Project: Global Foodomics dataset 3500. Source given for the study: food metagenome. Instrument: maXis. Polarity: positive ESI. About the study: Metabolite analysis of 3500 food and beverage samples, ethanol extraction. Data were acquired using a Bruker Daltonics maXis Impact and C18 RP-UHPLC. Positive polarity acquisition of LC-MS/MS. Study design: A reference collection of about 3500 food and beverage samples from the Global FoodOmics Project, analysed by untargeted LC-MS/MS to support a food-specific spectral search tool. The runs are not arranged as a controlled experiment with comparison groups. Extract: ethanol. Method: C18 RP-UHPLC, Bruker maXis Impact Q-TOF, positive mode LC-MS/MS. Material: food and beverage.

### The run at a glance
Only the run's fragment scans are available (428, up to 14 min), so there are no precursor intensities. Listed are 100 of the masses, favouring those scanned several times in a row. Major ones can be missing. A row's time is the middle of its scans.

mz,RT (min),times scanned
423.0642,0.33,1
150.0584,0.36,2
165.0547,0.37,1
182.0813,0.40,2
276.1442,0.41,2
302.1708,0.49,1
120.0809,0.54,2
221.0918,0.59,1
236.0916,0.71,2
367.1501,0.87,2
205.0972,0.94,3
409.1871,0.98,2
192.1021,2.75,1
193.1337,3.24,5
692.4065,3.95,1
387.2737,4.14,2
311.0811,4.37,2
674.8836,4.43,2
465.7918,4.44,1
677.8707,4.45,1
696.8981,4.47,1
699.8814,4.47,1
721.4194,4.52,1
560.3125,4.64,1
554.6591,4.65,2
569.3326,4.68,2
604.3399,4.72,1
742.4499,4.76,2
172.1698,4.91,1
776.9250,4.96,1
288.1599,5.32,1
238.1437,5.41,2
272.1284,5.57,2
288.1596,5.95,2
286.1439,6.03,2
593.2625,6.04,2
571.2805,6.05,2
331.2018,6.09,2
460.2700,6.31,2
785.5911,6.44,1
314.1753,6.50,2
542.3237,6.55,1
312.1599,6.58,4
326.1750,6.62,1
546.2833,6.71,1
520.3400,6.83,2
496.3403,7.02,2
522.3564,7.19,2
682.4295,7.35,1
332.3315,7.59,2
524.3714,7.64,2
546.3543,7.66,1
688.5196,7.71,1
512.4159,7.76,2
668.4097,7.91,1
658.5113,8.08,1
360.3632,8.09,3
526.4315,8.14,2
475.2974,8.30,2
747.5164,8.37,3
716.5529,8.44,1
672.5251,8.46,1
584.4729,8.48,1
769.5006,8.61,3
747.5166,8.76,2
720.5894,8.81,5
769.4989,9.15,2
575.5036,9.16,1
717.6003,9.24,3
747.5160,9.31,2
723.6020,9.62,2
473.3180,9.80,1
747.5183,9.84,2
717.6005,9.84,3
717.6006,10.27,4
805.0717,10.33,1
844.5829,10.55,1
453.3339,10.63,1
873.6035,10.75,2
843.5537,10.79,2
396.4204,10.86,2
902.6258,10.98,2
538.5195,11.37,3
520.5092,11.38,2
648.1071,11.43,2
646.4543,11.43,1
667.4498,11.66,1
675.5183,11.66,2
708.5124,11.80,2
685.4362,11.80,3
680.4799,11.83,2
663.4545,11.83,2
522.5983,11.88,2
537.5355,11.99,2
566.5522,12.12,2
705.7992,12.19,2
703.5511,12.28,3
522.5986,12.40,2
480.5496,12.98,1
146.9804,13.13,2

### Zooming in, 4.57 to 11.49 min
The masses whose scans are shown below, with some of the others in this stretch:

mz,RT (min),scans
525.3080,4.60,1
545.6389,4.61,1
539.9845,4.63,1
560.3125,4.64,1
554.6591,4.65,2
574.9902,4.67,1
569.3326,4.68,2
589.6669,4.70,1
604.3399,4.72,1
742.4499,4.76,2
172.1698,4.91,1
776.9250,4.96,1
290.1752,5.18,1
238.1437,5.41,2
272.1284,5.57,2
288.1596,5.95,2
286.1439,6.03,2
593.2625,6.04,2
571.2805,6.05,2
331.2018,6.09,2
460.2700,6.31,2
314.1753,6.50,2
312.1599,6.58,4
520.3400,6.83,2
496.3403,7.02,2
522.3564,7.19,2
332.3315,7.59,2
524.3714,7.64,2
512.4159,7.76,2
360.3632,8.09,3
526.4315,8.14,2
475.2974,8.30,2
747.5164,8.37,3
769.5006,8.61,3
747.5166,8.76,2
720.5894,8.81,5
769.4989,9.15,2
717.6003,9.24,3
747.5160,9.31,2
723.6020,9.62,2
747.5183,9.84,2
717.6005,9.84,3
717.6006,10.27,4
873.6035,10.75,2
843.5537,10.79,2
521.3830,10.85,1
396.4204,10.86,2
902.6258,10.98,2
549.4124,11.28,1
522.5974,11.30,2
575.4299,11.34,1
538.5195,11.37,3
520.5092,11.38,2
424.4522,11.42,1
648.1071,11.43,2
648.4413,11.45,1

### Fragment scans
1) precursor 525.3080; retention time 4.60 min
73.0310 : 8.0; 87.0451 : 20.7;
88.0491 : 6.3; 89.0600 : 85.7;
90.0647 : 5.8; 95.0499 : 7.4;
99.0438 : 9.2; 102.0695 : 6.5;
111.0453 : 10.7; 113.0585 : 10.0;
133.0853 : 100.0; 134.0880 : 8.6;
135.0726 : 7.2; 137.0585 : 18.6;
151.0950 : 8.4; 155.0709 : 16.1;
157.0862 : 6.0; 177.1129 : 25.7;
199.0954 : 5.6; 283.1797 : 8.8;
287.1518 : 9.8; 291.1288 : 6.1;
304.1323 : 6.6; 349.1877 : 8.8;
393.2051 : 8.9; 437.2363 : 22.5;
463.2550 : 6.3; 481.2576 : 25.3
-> Fragments with one fitting formula: 157.0862 C8H13O3+, 155.0709 C8H11O3+, 99.0438 C5H7O2+, 89.0600 C4H9O2+.

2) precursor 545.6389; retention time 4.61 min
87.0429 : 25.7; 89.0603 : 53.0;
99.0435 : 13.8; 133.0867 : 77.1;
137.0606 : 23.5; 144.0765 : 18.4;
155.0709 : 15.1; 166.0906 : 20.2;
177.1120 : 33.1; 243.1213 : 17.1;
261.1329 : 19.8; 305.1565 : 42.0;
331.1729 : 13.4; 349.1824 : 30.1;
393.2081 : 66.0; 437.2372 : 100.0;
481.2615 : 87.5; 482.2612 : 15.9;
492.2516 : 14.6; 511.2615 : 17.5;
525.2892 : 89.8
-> Fragments with one fitting formula: 155.0709 C8H11O3+, 144.0765 C5H10N3O2+, 89.0603 C4H9O2+.

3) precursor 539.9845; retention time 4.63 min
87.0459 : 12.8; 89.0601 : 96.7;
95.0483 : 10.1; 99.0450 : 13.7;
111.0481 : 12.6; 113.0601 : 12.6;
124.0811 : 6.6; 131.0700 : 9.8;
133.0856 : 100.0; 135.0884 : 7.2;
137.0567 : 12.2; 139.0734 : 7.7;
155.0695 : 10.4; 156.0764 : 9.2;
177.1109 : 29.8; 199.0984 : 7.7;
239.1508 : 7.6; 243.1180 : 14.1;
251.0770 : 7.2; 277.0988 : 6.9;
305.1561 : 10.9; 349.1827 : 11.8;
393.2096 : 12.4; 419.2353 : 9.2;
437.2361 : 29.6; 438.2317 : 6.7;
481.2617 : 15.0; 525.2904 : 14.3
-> Fragments with one fitting formula: 156.0764 C6H10N3O2+, 131.0700 C6H11O3+, 113.0601 C6H9O2+, 89.0601 C4H9O2+.

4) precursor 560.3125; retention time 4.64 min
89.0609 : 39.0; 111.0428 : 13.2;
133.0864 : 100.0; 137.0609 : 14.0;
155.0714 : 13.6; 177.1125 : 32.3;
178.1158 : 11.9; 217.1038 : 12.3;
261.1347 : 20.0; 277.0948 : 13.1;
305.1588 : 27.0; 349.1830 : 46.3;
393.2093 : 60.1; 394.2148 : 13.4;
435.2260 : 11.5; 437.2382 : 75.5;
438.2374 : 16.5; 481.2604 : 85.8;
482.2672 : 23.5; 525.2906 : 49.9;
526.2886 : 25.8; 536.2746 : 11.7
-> Neutral losses: C6H6 to 482.2672. Fragments with one fitting formula: 133.0864 C6H13O3+.

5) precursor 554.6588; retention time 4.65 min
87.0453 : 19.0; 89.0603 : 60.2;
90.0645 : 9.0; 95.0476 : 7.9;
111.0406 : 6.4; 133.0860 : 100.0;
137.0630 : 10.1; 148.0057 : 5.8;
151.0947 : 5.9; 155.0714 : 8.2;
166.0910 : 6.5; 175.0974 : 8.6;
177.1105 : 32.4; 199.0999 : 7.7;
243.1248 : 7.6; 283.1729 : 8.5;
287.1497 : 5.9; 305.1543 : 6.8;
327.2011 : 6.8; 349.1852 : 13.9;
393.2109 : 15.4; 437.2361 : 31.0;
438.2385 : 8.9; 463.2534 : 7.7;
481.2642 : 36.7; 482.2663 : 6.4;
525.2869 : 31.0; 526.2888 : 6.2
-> Fragments with one fitting formula: 133.0860 C6H13O3+, 89.0603 C4H9O2+.

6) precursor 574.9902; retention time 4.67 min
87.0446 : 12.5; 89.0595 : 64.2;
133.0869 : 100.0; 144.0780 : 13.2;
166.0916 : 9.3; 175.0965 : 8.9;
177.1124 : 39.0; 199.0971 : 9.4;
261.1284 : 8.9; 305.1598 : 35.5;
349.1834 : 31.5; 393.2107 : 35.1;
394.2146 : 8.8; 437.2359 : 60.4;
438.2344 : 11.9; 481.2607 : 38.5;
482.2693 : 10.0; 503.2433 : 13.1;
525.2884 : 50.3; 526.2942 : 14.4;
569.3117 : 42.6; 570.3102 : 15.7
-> Fragments with one fitting formula: 89.0595 C4H9O2+, 87.0446 C4H7O2+.

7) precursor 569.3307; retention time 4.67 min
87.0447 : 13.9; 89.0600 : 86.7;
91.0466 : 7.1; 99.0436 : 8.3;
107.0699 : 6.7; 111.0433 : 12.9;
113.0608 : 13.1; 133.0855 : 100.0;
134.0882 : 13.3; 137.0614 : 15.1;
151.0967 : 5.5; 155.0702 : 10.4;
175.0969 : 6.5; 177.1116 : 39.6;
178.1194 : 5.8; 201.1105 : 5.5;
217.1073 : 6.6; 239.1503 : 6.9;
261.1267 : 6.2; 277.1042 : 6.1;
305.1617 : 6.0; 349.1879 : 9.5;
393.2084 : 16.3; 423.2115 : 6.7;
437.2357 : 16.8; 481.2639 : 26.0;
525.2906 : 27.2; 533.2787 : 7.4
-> Fragments with one fitting formula: 155.0702 C8H11O3+, 151.0967 C6H15O4+, 107.0699 C4H11O3+, 89.0600 C4H9O2+, 87.0447 C4H7O2+.

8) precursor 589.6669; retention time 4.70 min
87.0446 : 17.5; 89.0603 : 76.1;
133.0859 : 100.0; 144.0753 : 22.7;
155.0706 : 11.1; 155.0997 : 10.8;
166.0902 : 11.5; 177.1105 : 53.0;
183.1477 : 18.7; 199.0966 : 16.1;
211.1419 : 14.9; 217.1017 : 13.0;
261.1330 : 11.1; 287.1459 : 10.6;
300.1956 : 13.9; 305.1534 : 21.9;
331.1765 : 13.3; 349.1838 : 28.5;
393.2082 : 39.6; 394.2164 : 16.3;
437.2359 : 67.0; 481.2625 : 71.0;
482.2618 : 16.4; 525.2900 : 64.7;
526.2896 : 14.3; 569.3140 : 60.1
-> Fragments with one fitting formula: 155.0706 C8H11O3+, 133.0859 C6H13O3+, 89.0603 C4H9O2+, 87.0446 C4H7O2+.

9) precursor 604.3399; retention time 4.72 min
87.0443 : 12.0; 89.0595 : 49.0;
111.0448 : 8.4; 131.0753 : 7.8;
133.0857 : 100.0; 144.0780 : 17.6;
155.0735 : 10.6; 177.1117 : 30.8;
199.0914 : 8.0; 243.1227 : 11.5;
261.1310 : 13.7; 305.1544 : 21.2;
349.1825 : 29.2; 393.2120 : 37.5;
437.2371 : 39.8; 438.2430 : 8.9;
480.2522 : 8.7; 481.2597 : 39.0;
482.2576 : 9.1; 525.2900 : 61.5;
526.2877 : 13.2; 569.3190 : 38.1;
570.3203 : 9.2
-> Fragments with one fitting formula: 133.0857 C6H13O3+, 89.0595 C4H9O2+, 87.0443 C4H7O2+.

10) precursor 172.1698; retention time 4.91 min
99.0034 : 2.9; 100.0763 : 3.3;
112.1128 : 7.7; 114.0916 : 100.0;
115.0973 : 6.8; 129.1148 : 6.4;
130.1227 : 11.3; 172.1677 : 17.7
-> C10H22NO+; most likely C10H21NO as [M+H]+. No structure assigned.
Fragment ions:
- 112.1128 C7H14N+
- 114.0916 C6H12NO+
- 130.1227 C7H16NO+
Candidates for C10H21NO [M+H]+, with the chance of each:
- WS-23, CNC(=O)C(C)(C(C)C)C(C)C 0.39
- not listed 0.61

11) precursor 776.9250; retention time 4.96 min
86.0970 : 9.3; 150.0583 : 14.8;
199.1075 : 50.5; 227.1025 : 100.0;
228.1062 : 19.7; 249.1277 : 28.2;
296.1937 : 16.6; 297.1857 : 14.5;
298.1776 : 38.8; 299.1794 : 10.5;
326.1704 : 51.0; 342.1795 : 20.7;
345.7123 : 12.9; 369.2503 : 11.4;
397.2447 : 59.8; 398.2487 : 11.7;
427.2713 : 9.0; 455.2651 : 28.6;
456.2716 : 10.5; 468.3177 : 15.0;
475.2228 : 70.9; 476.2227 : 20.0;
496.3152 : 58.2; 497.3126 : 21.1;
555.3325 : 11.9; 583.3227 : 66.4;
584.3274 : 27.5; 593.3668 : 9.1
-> Fragments with one fitting formula: 86.0970 C5H12N+.

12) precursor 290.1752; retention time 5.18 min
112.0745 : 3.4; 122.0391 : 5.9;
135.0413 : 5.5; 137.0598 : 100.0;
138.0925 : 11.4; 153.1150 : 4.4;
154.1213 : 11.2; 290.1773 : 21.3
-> Composition C17H24NO3+; not identified further. This scan alone may not settle the call.
Fragment ions:
- 137.0598 C8H9O2+
- 138.0925 C8H12NO+
- 290.1773 C17H24NO3+ precursor

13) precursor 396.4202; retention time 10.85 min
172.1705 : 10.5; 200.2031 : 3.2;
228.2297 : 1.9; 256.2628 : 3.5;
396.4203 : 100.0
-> C26H54NO+; most likely C26H53NO as [M+H]+. No structure assigned.
Fragment ions:
- 172.1705 C10H22NO+
- 396.4203 C26H54NO+ precursor
Candidates for C26H53NO [M+H]+, with the chance of each:
- N-dodecyltetradecanamide, CCCCCCCCCCCCCC(=O)NCCCCCCCCCCCC 0.14
- N-tetradecyldodecanamide, CCCCCCCCCCCCCCNC(=O)CCCCCCCCCCC 0.13
- not listed 0.73

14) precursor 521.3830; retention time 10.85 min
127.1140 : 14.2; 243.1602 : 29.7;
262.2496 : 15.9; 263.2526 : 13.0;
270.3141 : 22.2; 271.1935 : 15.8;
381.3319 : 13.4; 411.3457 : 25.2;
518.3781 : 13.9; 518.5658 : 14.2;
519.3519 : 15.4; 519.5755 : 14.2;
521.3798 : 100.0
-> Composition C29H54NaO6+; not identified further. This scan alone may not settle the call.

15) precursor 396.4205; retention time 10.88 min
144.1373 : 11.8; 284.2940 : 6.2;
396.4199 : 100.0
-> Composition C26H54NO+; not identified further. This scan alone may not settle the call.

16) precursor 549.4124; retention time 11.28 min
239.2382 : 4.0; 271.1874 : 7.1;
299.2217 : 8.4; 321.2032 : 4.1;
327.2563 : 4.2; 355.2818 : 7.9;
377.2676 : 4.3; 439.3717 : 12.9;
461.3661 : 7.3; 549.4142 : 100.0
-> Tentative composition C31H58NaO6+. Class: Glycerolipids.
Fragment ions:
- 239.2382 C16H31O+
- 271.1874 C13H28NaO4+
- 299.2217 C17H31O4+
- 321.2032 C17H30NaO4+
- 355.2818 C19H40NaO4+
- 377.2676 C21H38NaO4+
- 549.4142 C31H58NaO6+ precursor

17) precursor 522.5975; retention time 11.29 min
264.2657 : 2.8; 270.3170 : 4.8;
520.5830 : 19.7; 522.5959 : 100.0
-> Composition C36H76N+; not identified further.

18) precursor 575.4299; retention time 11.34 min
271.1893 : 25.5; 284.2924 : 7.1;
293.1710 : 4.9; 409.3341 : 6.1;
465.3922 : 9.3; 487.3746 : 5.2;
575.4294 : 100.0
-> Tentative composition C33H60NaO6+.
Fragment ions:
- 271.1893 C13H28NaO4+
- 465.3922 C27H54NaO4+
- 575.4294 C33H60NaO6+ precursor

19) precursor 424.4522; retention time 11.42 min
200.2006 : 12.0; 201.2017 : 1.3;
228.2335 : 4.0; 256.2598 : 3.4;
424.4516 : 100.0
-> Tentatively N-hexadecyldodecanamide, CCCCCCCCCCCCCCCCNC(=O)CCCCCCCCCCC or a related isomer (C28H57NO, [M+H]+).
Fragment ions:
- 200.2006 C12H26NO+
- 228.2335 C14H30NO+
- 424.4516 C28H58NO+ precursor
Candidates for C28H57NO [M+H]+, with the chance of each:
- N-hexadecyldodecanamide, CCCCCCCCCCCCCCCCNC(=O)CCCCCCCCCCC 0.41
- N-dodecylhexadecanamide, CCCCCCCCCCCCCCCC(=O)NCCCCCCCCCCCC 0.14
- N-tetradecyltetradecanamide, CCCCCCCCCCCCCCNC(=O)CCCCCCCCCCCCC 0.10
- N,N-dioctyldodecanamide, CCCCCCCCCCCC(=O)N(CCCCCCCC)CCCCCCCC 0.04
- not listed 0.31

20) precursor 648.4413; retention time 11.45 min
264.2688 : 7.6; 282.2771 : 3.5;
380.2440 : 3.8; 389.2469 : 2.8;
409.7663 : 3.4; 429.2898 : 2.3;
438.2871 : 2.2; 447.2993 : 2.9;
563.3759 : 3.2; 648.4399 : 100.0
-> Tentative composition C39H63NNaO3S+. This scan alone may not settle the call.

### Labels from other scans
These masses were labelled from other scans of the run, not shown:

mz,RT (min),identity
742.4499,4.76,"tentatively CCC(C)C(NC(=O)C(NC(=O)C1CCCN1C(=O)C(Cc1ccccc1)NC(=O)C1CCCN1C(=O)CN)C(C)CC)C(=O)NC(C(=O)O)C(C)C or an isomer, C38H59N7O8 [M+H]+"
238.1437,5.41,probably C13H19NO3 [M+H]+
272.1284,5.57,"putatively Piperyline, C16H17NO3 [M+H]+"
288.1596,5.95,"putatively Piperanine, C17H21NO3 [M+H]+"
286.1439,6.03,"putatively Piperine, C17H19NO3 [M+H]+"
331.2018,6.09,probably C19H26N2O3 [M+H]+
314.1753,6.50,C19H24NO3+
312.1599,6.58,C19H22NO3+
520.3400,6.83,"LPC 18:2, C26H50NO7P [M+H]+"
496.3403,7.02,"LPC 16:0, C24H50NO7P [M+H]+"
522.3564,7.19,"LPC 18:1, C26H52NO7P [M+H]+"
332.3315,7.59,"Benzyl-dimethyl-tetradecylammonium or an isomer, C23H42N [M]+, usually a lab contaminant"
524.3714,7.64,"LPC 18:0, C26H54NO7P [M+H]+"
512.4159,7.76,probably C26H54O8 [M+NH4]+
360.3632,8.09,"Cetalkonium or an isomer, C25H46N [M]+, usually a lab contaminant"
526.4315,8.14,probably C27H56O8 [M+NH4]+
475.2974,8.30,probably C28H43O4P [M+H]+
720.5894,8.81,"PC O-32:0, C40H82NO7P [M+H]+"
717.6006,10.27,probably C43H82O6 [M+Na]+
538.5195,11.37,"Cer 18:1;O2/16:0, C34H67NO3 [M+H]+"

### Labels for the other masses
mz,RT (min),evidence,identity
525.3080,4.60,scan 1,unknown
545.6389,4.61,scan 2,unknown
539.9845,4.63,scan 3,unknown
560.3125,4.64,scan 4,unknown
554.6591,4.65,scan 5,unknown
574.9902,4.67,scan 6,unknown
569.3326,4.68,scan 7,unknown
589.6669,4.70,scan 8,unknown
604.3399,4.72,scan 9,unknown
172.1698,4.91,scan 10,probably C10H21NO [M+H]+
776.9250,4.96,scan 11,unknown
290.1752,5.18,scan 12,probably C17H24NO3+
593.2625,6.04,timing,probably [2M+Na]+ of the molecule that gives 286.1439 (putatively Piperine)
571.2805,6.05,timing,probably [2M+H]+ of the molecule that gives 286.1439 (putatively Piperine)
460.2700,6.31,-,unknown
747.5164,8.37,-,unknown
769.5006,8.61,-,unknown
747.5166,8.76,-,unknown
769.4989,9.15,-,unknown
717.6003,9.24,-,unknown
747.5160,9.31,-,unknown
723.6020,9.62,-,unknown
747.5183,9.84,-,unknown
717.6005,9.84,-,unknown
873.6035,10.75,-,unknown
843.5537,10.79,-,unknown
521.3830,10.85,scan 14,probably C29H54NaO6+
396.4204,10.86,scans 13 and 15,probably C26H53NO [M+H]+
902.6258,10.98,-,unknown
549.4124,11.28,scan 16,tentatively C31H58NaO6+
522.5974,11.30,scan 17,probably C36H76N+
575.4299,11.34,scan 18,tentatively C33H60NaO6+
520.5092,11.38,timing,probably [M+H-H2O]+ of the molecule that gives 538.5195 (Cer 18:1;O2/16:0)
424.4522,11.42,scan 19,"tentatively N-hexadecyldodecanamide or an isomer, C28H57NO [M+H]+"
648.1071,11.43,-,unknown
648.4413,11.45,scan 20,tentatively C39H63NNaO3S+

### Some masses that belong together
- At 6.03 min, 3 masses probably come from one molecule, putatively Piperine (C17H19NO3): 286.1439 [M+H]+, 571.2805 [2M+H]+ and 593.2625 [2M+Na]+.
- At 11.37 min, 2 masses probably come from one molecule, Cer 18:1;O2/16:0 (C34H67NO3): 538.5195 [M+H]+ and 520.5092 [M+H-H2O]+.